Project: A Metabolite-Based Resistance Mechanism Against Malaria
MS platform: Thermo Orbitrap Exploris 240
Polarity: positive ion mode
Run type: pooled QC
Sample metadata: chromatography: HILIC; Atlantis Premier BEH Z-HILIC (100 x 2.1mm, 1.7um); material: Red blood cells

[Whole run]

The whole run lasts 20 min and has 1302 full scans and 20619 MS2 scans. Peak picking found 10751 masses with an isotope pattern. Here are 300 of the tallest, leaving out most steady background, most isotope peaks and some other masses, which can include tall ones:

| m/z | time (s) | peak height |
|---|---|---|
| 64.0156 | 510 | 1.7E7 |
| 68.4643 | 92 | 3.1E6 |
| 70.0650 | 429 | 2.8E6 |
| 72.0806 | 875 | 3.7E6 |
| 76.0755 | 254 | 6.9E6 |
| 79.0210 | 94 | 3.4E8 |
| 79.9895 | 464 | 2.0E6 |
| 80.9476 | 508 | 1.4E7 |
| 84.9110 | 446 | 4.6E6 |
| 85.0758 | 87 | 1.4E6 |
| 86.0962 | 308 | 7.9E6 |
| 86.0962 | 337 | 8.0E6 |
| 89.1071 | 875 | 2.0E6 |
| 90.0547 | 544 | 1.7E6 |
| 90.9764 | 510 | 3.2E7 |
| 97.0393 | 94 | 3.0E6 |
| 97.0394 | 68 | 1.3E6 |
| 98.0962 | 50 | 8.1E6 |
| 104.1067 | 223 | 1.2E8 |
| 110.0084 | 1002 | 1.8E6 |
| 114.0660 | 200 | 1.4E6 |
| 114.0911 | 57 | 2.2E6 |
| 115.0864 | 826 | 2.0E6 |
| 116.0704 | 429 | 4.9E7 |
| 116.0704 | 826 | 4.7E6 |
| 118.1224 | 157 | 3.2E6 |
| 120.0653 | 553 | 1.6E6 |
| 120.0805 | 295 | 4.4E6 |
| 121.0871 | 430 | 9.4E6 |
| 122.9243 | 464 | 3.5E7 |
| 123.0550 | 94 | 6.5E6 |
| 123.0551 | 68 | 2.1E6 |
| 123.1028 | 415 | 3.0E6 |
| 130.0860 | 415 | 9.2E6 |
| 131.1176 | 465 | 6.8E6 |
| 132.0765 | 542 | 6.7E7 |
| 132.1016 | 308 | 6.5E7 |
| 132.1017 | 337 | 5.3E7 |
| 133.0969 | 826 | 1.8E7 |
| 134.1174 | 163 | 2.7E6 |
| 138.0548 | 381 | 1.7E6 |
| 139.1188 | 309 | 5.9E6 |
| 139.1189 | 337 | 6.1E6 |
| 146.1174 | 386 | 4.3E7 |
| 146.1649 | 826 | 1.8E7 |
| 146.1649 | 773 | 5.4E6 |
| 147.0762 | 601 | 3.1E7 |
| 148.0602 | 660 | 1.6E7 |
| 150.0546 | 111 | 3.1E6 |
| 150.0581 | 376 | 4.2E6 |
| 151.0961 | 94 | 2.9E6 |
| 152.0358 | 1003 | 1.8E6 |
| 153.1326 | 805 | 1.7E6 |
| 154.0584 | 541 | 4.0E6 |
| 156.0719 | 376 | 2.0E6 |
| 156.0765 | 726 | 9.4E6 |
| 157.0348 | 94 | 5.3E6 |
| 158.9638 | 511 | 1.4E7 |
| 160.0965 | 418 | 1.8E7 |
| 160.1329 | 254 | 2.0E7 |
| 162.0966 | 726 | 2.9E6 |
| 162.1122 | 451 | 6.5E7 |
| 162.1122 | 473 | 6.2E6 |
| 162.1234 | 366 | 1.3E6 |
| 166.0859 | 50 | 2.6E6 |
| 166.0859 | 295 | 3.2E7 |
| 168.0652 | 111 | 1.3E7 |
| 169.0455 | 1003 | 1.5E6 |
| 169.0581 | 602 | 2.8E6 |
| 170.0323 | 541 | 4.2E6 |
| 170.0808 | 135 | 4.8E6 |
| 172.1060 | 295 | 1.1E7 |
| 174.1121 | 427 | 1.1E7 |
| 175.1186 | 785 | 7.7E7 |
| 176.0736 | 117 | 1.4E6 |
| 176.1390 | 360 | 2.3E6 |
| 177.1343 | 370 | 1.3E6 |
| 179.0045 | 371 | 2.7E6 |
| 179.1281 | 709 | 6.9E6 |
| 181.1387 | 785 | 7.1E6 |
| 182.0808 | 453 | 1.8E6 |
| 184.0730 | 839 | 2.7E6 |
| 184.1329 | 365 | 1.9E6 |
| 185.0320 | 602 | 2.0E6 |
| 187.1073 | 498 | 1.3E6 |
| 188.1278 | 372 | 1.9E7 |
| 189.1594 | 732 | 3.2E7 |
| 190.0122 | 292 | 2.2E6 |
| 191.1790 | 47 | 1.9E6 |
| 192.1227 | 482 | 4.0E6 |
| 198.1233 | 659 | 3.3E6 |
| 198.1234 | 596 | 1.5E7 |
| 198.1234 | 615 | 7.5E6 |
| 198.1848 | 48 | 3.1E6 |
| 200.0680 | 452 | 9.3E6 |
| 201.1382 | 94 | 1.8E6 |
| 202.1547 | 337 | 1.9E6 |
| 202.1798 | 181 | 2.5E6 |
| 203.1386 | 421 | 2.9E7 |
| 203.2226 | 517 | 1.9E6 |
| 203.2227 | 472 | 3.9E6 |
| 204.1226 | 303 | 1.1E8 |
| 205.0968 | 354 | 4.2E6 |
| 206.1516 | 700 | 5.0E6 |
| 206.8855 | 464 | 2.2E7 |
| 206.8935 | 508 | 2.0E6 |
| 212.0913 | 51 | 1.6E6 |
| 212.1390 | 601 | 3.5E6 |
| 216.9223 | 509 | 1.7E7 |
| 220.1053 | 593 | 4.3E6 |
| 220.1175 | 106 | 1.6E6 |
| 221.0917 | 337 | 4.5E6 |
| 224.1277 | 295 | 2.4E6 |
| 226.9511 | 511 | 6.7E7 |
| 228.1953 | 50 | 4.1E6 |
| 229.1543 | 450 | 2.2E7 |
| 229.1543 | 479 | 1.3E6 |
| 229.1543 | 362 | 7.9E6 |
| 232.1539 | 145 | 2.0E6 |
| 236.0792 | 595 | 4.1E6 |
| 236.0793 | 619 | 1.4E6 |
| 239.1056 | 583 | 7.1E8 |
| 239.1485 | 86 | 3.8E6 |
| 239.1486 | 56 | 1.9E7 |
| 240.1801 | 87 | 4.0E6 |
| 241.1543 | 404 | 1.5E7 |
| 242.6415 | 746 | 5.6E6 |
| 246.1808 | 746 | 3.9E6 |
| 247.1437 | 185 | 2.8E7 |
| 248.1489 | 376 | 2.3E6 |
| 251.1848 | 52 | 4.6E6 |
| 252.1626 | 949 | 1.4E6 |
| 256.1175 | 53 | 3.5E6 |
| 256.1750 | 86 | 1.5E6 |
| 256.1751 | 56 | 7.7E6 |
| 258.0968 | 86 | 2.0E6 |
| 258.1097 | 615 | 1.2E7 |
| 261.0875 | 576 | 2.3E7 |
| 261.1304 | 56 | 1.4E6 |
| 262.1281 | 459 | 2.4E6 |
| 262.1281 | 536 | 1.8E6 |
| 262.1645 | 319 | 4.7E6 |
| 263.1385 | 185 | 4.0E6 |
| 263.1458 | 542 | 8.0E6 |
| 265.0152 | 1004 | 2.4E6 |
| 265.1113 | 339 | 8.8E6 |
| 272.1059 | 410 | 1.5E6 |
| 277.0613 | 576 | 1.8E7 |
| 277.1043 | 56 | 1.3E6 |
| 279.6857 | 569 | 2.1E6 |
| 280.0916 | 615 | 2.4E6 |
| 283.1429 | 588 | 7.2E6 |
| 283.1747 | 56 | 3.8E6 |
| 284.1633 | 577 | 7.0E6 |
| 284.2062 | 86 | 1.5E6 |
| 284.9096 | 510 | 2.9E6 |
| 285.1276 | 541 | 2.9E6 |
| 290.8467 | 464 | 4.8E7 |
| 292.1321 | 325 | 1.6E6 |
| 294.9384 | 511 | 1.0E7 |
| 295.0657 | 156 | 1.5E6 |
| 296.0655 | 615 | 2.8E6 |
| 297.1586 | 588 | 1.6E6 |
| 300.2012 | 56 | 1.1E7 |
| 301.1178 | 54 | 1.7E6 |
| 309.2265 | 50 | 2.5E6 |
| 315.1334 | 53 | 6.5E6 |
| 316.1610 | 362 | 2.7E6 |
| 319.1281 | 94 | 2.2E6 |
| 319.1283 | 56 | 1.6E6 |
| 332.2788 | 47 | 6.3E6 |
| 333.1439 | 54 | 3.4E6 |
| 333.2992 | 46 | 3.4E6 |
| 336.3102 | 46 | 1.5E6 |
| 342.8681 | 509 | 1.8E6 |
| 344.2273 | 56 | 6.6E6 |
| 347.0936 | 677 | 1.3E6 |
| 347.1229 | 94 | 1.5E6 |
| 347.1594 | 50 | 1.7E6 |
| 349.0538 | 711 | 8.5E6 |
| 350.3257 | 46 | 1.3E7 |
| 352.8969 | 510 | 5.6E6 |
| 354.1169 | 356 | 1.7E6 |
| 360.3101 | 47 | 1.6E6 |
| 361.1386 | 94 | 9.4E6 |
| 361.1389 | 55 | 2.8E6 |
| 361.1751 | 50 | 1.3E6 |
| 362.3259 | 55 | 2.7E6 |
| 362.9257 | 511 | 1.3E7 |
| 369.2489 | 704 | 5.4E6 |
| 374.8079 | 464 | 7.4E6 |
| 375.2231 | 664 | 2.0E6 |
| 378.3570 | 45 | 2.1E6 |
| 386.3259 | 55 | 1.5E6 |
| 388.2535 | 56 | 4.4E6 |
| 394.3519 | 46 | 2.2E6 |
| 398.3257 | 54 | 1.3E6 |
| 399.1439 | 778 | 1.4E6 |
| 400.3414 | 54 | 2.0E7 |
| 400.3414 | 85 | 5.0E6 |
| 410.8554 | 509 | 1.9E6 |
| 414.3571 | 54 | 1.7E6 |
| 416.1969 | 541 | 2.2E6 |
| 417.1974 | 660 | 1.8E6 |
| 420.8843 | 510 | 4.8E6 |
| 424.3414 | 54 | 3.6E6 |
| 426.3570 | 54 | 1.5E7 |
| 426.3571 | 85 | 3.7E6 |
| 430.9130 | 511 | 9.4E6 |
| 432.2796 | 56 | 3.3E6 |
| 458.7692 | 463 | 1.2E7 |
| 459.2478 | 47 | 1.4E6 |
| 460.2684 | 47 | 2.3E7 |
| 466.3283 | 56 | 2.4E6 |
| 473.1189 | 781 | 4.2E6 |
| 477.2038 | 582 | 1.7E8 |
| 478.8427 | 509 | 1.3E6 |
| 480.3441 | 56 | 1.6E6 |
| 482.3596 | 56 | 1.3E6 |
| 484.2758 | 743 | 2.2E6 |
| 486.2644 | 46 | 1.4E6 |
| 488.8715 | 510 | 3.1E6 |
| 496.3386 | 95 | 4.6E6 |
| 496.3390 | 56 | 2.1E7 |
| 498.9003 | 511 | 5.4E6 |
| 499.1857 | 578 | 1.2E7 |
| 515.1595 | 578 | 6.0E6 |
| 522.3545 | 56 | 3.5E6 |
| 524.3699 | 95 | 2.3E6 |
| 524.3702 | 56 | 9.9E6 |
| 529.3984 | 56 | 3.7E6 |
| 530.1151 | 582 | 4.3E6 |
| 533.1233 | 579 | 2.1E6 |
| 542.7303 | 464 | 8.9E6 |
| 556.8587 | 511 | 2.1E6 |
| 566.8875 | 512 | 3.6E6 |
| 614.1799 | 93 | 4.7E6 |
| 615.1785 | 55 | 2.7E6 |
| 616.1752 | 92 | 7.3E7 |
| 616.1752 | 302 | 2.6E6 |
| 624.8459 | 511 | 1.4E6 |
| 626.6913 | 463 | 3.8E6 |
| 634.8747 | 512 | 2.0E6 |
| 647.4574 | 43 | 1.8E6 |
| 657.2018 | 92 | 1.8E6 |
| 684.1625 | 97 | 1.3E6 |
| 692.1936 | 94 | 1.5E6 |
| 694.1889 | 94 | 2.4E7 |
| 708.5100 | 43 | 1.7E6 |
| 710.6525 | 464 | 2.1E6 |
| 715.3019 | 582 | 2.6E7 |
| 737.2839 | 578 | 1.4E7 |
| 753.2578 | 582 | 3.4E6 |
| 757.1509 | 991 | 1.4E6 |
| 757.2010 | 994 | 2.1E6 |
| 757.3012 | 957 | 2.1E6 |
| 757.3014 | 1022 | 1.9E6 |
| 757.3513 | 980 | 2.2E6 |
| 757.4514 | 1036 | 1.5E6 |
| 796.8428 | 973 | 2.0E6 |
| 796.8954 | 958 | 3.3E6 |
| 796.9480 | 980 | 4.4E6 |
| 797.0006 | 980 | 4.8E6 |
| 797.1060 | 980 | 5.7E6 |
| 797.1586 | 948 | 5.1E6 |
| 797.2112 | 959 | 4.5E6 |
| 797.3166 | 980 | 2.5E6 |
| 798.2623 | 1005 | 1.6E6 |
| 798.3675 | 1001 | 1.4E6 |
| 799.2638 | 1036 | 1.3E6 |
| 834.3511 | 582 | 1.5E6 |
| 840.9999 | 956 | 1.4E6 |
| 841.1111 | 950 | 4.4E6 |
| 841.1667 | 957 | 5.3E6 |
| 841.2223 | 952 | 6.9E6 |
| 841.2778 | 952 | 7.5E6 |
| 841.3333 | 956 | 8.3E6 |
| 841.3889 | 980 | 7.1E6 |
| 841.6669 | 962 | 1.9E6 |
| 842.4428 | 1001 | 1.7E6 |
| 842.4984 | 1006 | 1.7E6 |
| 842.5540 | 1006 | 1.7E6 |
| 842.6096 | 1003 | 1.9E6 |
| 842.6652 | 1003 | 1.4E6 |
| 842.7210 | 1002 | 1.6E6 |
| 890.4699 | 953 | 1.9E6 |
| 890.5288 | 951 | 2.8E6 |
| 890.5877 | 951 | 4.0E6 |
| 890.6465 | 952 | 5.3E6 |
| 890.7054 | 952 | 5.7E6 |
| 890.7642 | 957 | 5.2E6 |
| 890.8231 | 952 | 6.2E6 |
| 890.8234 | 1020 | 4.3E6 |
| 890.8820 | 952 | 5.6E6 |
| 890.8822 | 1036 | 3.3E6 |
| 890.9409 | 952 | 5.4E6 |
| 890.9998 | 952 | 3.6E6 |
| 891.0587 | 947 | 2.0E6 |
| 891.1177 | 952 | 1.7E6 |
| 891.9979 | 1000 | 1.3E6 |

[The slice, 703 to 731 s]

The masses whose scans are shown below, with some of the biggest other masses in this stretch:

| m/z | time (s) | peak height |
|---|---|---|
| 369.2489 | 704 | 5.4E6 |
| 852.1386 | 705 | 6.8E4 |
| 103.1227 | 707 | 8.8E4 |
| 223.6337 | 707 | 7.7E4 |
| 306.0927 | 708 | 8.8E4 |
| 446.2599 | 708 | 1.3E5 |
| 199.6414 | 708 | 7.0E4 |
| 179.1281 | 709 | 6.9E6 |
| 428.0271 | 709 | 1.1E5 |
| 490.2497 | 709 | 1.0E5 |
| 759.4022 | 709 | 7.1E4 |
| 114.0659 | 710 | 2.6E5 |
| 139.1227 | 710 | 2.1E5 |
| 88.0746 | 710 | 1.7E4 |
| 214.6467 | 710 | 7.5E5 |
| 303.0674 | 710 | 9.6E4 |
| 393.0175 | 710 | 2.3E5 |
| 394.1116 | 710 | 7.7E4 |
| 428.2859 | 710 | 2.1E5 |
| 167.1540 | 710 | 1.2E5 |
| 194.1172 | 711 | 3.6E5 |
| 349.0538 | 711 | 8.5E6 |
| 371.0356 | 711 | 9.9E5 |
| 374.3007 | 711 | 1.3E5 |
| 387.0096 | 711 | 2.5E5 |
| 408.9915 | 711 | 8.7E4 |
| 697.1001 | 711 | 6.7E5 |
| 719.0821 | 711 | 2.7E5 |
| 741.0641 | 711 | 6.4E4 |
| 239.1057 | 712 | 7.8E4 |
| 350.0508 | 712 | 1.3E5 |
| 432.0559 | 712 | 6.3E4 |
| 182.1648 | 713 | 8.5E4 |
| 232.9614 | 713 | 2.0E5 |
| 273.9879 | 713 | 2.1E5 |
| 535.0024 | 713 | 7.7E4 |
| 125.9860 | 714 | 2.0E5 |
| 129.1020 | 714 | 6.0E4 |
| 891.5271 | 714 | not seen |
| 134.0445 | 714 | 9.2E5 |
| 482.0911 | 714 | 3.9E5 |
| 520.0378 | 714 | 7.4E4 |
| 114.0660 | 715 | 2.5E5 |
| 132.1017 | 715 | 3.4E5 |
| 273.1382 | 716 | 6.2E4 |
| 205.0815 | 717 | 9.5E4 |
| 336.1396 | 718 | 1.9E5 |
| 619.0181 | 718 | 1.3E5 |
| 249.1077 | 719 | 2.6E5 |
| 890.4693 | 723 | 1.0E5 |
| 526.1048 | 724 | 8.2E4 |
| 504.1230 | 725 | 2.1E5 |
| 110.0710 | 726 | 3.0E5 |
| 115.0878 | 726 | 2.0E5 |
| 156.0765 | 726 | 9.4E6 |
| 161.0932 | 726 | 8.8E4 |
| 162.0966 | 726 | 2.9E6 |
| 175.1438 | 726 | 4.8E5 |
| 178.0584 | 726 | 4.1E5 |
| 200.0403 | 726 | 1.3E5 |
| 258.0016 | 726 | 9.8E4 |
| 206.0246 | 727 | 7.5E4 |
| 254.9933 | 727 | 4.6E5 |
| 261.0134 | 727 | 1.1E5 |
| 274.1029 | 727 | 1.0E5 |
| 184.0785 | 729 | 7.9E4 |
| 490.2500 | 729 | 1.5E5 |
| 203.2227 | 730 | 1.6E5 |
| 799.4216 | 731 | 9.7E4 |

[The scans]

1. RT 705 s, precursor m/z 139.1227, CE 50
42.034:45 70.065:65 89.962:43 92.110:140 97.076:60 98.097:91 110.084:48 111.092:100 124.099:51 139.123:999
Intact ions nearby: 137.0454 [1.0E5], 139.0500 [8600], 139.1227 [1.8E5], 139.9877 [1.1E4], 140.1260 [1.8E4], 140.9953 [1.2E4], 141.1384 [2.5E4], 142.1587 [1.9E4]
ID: Ion formula C8H15N2+; adduct and structure open.
Peak formulas, by exact mass:
  42.034: C2H4N+ (C6H11N lost)
  70.065: C4H8N+ (C4H7N lost)
  97.076: C5H9N2+ (C3H6 lost)
  98.097: C6H12N+ (C2H3N lost)
  111.092: C6H11N2+ (C2H4 lost)
  139.123: C8H15N2+ (precursor)

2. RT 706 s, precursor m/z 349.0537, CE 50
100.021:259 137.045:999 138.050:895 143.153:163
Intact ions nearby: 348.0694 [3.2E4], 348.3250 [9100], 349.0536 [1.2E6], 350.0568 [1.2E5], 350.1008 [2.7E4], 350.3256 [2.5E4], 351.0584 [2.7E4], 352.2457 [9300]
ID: [M+H]+ of C10H13N4O8P; probably Inosine-5'-monophosphate, O=c1nc[nH]c2c1ncn2C1OC(COP(=O)(O)O)C(O)C1O or a near isomer.
Possible structures for C10H13N4O8P [M+H]+ (probability):
  Inosine-5'-monophosphate, O=c1nc[nH]c2c1ncn2C1OC(COP(=O)(O)O)C(O)C1O 0.30
  Inosine 2'-phosphate, O=c1nc[nH]c2c1ncn2C1OC(CO)C(O)C1OP(=O)(O)O 0.05
  inosine 3'-monophosphate, O=P(O)(O)OC1C(CO)OC(n2cnc3c(O)ncnc32)C1O 0.03
  O=P(O)(O)OCC1OC(Oc2ncnc3nc[nH]c23)C(O)C1O 0.03
  other 0.59

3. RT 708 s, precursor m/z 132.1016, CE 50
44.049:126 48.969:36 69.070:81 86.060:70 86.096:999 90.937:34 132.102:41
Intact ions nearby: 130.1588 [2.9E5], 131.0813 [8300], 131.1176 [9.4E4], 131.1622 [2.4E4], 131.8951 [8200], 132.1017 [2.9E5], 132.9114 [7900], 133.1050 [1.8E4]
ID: [M+H]+ of C6H13NO2; probably Leucine, CC(C)CC(N)C(=O)O or a near isomer. Likely class: Carboxylic acids and derivatives.
Peak formulas, by exact mass:
  44.049: C2H6N+ (C4H8O2 lost)
  69.070: C5H9+ (CH5NO2 lost)
  86.060: C4H8NO+ (C2H6O lost)
  86.096: C5H12N+ (CH2O2 lost)
  132.102: C6H14NO2+ (precursor)

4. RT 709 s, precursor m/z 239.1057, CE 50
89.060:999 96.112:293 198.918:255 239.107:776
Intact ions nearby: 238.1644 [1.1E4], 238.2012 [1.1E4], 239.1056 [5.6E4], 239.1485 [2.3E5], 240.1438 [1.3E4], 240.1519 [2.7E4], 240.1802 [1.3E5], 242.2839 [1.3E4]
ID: Best ion formula, uncertain: C8H19N2O4S+. The spectrum may be mixed.
Peak formulas, by exact mass:
  89.060: C4H9O2+
  239.107: C8H19N2O4S+ (precursor)

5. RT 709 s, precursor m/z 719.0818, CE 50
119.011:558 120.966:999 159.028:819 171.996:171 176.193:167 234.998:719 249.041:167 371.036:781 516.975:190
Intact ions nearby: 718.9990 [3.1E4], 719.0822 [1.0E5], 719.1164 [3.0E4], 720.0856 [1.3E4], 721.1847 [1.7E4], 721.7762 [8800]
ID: Comes out with scan 2, and the two masses fit one molecule, C10H13N4O8P, as [M+H]+ there and [2M+Na]+ here. The ion is then C20H26N8NaO16P2+.

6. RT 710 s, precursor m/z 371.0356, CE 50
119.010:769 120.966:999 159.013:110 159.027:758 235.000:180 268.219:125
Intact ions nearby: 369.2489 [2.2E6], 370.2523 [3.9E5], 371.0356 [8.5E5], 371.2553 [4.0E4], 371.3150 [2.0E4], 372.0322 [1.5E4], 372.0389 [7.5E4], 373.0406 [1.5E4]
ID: Comes out with scan 2, and the two masses fit one molecule, C10H13N4O8P, as [M+H]+ there and [M+Na]+ here. Likely Inosine-5'-monophosphate, O=c1nc[nH]c2c1ncn2C1OC(COP(=O)(O)O)C(O)C1O (C10H13N4O8P, [M+Na]+). Likely class: Purine nucleotides.
Peak formulas, by exact mass:
  119.010: C5H4NaO2+
  159.027: C5H4N4NaO+
Possible structures for C10H13N4O8P [M+Na]+ (probability):
  Inosine-5'-monophosphate, O=c1nc[nH]c2c1ncn2C1OC(COP(=O)(O)O)C(O)C1O 0.74
  other 0.26

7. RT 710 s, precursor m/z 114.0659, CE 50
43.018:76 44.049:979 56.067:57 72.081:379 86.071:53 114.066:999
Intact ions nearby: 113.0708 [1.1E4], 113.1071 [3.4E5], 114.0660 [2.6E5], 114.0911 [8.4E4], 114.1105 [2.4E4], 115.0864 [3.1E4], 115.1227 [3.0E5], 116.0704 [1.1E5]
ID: Likely Creatinine, CN1CC(=O)NC1=N (C4H7N3O, [M+H]+).
Peak formulas, by exact mass:
  43.018: C2H3O+ (C2H5N3 lost)
  44.049: C2H6N+ (C2H2N2O lost)
  86.071: C3H8N3+ (CO lost)
  114.066: C4H8N3O+ (precursor)
Possible structures for C4H7N3O [M+H]+ (probability):
  Creatinine, CN1CC(=O)NC1=N 0.87
  other 0.13

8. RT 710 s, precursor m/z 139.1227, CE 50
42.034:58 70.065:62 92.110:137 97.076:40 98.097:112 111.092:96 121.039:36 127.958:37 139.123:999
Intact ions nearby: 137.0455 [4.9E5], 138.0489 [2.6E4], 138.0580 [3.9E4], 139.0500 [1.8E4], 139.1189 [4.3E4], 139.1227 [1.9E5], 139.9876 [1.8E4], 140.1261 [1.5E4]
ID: Ion formula C8H15N2+; adduct and structure open.
Peak formulas, by exact mass:
  42.034: C2H4N+ (C6H11N lost)
  70.065: C4H8N+ (C4H7N lost)
  97.076: C5H9N2+ (C3H6 lost)
  98.097: C6H12N+ (C2H3N lost)
  111.092: C6H11N2+ (C2H4 lost)
  139.123: C8H15N2+ (precursor)

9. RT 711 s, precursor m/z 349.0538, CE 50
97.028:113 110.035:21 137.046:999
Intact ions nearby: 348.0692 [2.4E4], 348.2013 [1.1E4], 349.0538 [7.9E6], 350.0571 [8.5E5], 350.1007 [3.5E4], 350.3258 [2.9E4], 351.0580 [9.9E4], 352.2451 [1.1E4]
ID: Likely Inosine-5'-monophosphate, O=c1nc[nH]c2c1ncn2C1OC(COP(=O)(O)O)C(O)C1O (C10H13N4O8P, [M+H]+). Likely class: Purine nucleotides.
Peak formulas, by exact mass:
  97.028: C5H5O2+
  137.046: C5H5N4O+
Possible structures for C10H13N4O8P [M+H]+ (probability):
  Inosine-5'-monophosphate, O=c1nc[nH]c2c1ncn2C1OC(COP(=O)(O)O)C(O)C1O 0.88
  other 0.12

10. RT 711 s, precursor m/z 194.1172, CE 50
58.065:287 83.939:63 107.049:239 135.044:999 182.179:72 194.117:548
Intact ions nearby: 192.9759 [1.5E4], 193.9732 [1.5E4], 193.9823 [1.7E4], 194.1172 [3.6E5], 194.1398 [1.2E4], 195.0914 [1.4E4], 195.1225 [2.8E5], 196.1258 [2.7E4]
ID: Precursor loses C3H9N to 135.044. Small ions: 107.049 C7H7O+, 58.065 C3H8N+.

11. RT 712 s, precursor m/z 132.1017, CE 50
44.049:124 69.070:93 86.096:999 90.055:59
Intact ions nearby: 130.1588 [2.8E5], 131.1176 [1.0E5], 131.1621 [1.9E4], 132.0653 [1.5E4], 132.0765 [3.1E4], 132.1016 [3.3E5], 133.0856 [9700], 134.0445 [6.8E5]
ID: [M+H]+ of C6H13NO2; probably Leucine, CC(C)CC(N)C(=O)O or a near isomer. Likely class: Carboxylic acids and derivatives.
Peak formulas, by exact mass:
  44.049: C2H6N+ (C4H8O2 lost)
  69.070: C5H9+ (CH5NO2 lost)
  86.096: C5H12N+ (CH2O2 lost)
  90.055: C3H8NO2+ (C3H6 lost)

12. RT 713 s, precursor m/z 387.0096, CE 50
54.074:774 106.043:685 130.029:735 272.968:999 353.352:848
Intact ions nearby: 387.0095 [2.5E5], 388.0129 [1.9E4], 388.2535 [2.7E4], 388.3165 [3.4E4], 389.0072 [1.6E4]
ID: Elutes with scan 2, and the two masses fit one molecule, C10H13N4O8P, as [M+H]+ there and [M+K]+ here. That would make the ion C10H13KN4O8P+.

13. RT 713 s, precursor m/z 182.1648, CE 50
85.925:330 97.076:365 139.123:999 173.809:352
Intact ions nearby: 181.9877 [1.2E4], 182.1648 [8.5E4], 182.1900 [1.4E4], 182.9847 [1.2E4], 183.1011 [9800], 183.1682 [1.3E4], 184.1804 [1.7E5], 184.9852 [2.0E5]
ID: Ion C10H20N3+, likely [M+H]+ of C10H19N3; structure open.
Peak formulas, by exact mass:
  97.076: C5H9N2+ (C5H11N lost)
  139.123: C8H15N2+ (C2H5N lost)

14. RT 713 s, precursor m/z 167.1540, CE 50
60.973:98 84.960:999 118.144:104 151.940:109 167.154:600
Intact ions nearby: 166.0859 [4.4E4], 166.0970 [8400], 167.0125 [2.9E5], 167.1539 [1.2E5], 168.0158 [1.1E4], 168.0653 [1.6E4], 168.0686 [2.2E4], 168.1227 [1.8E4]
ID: Best ion formula, uncertain: C10H19N2+. Some main peaks are unassigned, so the spectrum may be mixed. The spectrum may be mixed.

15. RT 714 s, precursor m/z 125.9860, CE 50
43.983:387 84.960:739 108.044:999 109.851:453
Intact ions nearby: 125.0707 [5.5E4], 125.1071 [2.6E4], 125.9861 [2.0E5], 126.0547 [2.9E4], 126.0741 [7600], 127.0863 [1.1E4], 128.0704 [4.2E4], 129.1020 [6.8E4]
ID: Likely inorganic or metal-containing ion.

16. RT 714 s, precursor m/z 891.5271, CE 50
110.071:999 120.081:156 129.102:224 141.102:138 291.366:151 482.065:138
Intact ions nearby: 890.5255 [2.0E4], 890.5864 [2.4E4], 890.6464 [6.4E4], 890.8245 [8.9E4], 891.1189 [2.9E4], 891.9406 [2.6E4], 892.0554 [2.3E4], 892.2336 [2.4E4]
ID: Small ions: 141.102 C7H13N2O+, 129.102 C6H13N2O+, 120.081 C8H10N+, 110.071 C5H8N3+. Commonly read as 120.081 (phenylalanine immonium), 110.071 (histidine immonium), though other structures fit.

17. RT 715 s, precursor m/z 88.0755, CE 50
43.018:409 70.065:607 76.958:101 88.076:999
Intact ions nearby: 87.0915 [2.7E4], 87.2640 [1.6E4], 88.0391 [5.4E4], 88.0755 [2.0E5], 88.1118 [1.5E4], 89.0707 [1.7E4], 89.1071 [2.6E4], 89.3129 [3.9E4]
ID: Ion C4H10NO+, likely [M+H]+ of C4H9NO; structure open.
Peak formulas, by exact mass:
  43.018: C2H3O+ (C2H7N lost)
  70.065: C4H8N+ (H2O lost)
  88.076: C4H10NO+ (precursor)
Possible structures for C4H9NO [M+H]+ (probability):
  2-(1-Aziridinyl)ethanol, OCCN1CC1 0.17
  3-aminobut-3-en-2-ol, C=C(N)C(C)O 0.05
  (1-methylaziridin-2-yl)methanol, CN1CC1CO 0.03
  other 0.75

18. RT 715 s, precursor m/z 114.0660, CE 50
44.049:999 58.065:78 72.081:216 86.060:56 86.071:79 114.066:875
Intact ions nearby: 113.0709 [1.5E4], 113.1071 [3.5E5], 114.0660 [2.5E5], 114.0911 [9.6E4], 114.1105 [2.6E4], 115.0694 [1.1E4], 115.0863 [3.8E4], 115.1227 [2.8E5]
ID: Likely Creatinine, CN1CC(=O)NC1=N (C4H7N3O, [M+H]+). Likely class: Carboxylic acids and derivatives.
Peak formulas, by exact mass:
  44.049: C2H6N+ (C2H2N2O lost)
  58.065: C3H8N+ (CN2O lost)
  86.071: C3H8N3+ (CO lost)
  114.066: C4H8N3O+ (precursor)
Possible structures for C4H7N3O [M+H]+ (probability):
  Creatinine, CN1CC(=O)NC1=N 0.87
  other 0.13

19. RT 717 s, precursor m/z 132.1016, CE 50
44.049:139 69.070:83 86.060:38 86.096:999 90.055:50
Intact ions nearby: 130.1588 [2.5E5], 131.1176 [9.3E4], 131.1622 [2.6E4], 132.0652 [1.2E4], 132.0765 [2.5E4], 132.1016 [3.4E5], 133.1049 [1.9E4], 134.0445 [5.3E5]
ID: [M+H]+ of C6H13NO2; probably Leucine, CC(C)CC(N)C(=O)O or a near isomer.
Peak formulas, by exact mass:
  44.049: C2H6N+ (C4H8O2 lost)
  69.070: C5H9+ (CH5NO2 lost)
  86.096: C5H12N+ (CH2O2 lost)
  90.055: C3H8NO2+ (C3H6 lost)

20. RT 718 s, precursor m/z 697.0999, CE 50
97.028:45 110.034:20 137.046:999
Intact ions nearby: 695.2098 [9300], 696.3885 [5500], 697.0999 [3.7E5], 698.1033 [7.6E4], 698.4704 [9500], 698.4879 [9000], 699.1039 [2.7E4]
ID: This mass peaks at the same time as that of scan 2, and together they fit one molecule, C10H13N4O8P, as [M+H]+ there and [2M+H]+ here. So this ion is probably C20H27N8O16P2+.
Peak formulas, by exact mass:
  97.028: C5H5O2+
  137.046: C5H5N4O+

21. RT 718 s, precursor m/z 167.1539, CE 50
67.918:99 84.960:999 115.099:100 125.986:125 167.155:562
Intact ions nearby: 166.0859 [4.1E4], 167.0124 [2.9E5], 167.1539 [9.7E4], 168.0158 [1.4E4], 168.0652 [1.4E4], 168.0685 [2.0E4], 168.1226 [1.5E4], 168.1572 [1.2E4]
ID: Best ion formula, uncertain: C10H19N2+. Some main peaks are unassigned, so the spectrum may be mixed. The spectrum may be mixed.

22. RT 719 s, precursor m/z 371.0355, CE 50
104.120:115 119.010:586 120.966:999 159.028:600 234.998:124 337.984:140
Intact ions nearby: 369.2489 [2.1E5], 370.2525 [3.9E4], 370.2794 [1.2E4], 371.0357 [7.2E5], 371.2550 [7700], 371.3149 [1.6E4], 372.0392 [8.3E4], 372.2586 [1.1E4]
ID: This mass peaks at the same time as that of scan 2, and the two masses fit one molecule, C10H13N4O8P, as [M+H]+ there and [M+Na]+ here. Likely Inosine-5'-monophosphate, O=c1nc[nH]c2c1ncn2C1OC(COP(=O)(O)O)C(O)C1O (C10H13N4O8P, [M+Na]+). Likely class: Purine nucleotides.
Peak formulas, by exact mass:
  119.010: C5H4NaO2+
Possible structures for C10H13N4O8P [M+Na]+ (probability):
  Inosine-5'-monophosphate, O=c1nc[nH]c2c1ncn2C1OC(COP(=O)(O)O)C(O)C1O 0.73
  other 0.27

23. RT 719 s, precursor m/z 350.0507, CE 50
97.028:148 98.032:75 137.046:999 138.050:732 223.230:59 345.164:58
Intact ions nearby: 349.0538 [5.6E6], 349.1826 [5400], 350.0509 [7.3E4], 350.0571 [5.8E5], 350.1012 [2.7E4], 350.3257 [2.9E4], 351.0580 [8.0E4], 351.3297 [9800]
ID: Small ions: 137.046 C5H5N4O+, 97.028 C5H5O2+. The spectrum may be mixed.

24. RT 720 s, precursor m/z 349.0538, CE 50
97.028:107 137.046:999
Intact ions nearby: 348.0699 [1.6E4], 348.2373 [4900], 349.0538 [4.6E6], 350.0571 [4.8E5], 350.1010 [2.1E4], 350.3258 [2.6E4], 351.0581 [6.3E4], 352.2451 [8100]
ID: Likely Inosine-5'-monophosphate, O=c1nc[nH]c2c1ncn2C1OC(COP(=O)(O)O)C(O)C1O (C10H13N4O8P, [M+H]+).
Peak formulas, by exact mass:
  97.028: C5H5O2+
  137.046: C5H5N4O+
Possible structures for C10H13N4O8P [M+H]+ (probability):
  Inosine-5'-monophosphate, O=c1nc[nH]c2c1ncn2C1OC(COP(=O)(O)O)C(O)C1O 0.88
  other 0.12

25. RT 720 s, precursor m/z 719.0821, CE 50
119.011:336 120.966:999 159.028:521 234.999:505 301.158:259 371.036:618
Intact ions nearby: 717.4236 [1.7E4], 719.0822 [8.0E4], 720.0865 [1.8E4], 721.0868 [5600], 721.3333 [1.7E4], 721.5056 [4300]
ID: This mass peaks at the same time as that of scan 2, and together they fit one molecule, C10H13N4O8P, as [M+H]+ there and [2M+Na]+ here. So this ion is probably C20H26N8NaO16P2+.

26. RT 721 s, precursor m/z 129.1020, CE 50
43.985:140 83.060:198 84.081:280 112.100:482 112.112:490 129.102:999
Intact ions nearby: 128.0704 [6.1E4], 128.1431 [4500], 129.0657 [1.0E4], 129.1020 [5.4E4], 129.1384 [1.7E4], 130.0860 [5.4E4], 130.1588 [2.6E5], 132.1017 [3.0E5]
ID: Ion formula C6H13N2O+; adduct and structure open.
Peak formulas, by exact mass:
  83.060: C4H7N2+ (C2H6O lost)
  84.081: C5H10N+ (CH3NO lost)
  129.102: C6H13N2O+ (precursor)
Possible structures for C6H12N2O [M+H]+ (probability):
  1-oxido-4-aza-1-azoniabicyclo[2.2.2]octane, [O-][N+]12CCN(CC1)CC2 0.22
  6-hydroxy-1,6-diazabicyclo[3.2.1]octane, ON1CN2CCCC1C2 0.04
  other 0.74

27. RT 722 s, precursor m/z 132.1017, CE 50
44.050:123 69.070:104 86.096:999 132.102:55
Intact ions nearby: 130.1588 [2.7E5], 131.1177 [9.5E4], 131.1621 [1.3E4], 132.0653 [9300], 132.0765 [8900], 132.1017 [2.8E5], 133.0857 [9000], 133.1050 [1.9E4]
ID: [M+H]+ of C6H13NO2; probably Leucine, CC(C)CC(N)C(=O)O or a near isomer. Likely class: Carboxylic acids and derivatives.
Peak formulas, by exact mass:
  44.050: C2H6N+ (C4H8O2 lost)
  69.070: C5H9+ (CH5NO2 lost)
  86.096: C5H12N+ (CH2O2 lost)
  132.102: C6H14NO2+ (precursor)

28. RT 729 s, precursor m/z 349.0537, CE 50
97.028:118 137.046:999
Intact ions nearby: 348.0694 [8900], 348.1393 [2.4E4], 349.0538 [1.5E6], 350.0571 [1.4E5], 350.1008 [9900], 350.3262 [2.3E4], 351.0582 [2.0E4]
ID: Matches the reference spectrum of Inosine-5'-monophosphate. Formula C10H13N4O8P, ion [M+H]+, structure O=P(O)(O)OCC1OC(n2cnc3c(O)ncnc32)C(O)C1O. Class: Nucleosides, nucleotides, and analogues / Purine nucleotides.
Peak formulas, by exact mass:
  97.028: C5H5O2+
  137.046: C5H5N4O+

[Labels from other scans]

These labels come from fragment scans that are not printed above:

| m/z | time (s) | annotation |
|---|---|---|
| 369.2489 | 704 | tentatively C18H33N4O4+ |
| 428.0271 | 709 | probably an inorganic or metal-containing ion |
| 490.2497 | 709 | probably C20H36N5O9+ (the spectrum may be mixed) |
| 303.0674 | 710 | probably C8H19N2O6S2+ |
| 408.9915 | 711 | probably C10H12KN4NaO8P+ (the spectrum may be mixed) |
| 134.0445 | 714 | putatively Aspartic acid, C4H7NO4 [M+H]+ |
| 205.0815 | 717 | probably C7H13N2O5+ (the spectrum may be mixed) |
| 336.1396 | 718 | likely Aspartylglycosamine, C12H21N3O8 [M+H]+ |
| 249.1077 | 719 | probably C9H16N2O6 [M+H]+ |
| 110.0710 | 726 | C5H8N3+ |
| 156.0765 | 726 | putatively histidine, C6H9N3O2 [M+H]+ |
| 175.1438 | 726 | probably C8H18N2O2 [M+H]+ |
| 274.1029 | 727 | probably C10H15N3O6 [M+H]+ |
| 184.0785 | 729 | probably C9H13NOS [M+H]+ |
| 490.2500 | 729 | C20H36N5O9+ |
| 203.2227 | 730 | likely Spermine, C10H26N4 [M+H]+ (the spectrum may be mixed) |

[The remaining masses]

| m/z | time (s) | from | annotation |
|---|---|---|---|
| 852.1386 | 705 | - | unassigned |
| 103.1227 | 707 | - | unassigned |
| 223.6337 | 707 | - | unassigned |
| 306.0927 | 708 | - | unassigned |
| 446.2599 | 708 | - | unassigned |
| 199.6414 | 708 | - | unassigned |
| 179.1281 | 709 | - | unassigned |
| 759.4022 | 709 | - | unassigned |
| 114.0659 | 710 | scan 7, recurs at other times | likely Creatinine, C4H7N3O [M+H]+ (perhaps background, or a peak's tail) |
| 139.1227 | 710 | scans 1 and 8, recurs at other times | C8H15N2+ (perhaps background, or a peak's tail) |
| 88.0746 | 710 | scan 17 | probably C4H9NO [M+H]+ |
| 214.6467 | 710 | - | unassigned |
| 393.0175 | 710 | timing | probably [M+2Na-H]+ of the molecule that gives 349.0538 (likely Inosine-5'-monophosphate or an isomer) |
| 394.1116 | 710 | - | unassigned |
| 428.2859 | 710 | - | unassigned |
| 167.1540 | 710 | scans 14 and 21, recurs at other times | tentatively C10H19N2+ (the spectrum may be mixed) (perhaps background, or a peak's tail) |
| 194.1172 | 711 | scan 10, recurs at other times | unassigned (perhaps background, or a peak's tail) |
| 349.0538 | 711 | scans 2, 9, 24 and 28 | likely Inosine-5'-monophosphate or an isomer, C10H13N4O8P [M+H]+ |
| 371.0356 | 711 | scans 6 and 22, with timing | probably [M+Na]+ of the molecule that gives 349.0538 (likely Inosine-5'-monophosphate or an isomer) |
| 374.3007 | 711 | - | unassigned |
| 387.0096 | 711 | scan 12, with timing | probably [M+K]+ of the molecule that gives 349.0538 (likely Inosine-5'-monophosphate or an isomer) |
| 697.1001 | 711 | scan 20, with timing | probably [2M+H]+ of the molecule that gives 349.0538 (likely Inosine-5'-monophosphate or an isomer) |
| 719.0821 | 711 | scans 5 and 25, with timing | probably [2M+Na]+ of the molecule that gives 349.0538 (likely Inosine-5'-monophosphate or an isomer) |
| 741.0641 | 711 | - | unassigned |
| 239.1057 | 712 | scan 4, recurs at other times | tentatively C8H19N2O4S+ (the spectrum may be mixed) (perhaps background, or a peak's tail) |
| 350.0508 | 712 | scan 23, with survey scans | probably an isotope peak of 349.0538 |
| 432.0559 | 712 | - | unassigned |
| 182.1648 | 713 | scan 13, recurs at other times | probably C10H19N3 [M+H]+ (perhaps background, or a peak's tail) |
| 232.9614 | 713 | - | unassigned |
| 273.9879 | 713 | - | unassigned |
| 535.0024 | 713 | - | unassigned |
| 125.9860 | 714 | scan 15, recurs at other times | probably an inorganic or metal-containing ion (perhaps background, or a peak's tail) |
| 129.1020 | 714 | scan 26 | C6H13N2O+ |
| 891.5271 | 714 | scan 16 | unassigned |
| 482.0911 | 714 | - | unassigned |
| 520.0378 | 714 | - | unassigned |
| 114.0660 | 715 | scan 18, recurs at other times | likely Creatinine, C4H7N3O [M+H]+ (perhaps background, or a peak's tail) |
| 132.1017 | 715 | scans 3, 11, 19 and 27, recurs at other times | likely Leucine or an isomer, C6H13NO2 [M+H]+ (perhaps background, or a peak's tail) |
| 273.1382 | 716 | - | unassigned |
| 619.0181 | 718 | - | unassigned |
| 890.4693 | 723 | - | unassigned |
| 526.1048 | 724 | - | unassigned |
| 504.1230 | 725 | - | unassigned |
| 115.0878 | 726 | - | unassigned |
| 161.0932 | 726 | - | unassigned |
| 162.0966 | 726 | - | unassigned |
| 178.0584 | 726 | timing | probably [M+Na]+ of the molecule that gives 156.0765 (putatively histidine) |
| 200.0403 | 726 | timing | probably [M+2Na-H]+ of the molecule that gives 156.0765 (putatively histidine) |
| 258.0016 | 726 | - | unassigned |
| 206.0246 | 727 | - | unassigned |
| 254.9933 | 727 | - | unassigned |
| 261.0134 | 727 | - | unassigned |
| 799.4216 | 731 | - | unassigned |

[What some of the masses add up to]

- At 711 s, 6 masses probably come from one molecule, likely Inosine-5'-monophosphate or an isomer (C10H13N4O8P): 349.0538 [M+H]+, 371.0356 [M+Na]+, 387.0096 [M+K]+, 393.0175 [M+2Na-H]+, 697.1001 [2M+H]+ and 719.0821 [2M+Na]+.
- At 726 s, 3 masses probably come from one molecule, putatively histidine (C6H9N3O2): 156.0765 [M+H]+, 178.0584 [M+Na]+ and 200.0403 [M+2Na-H]+.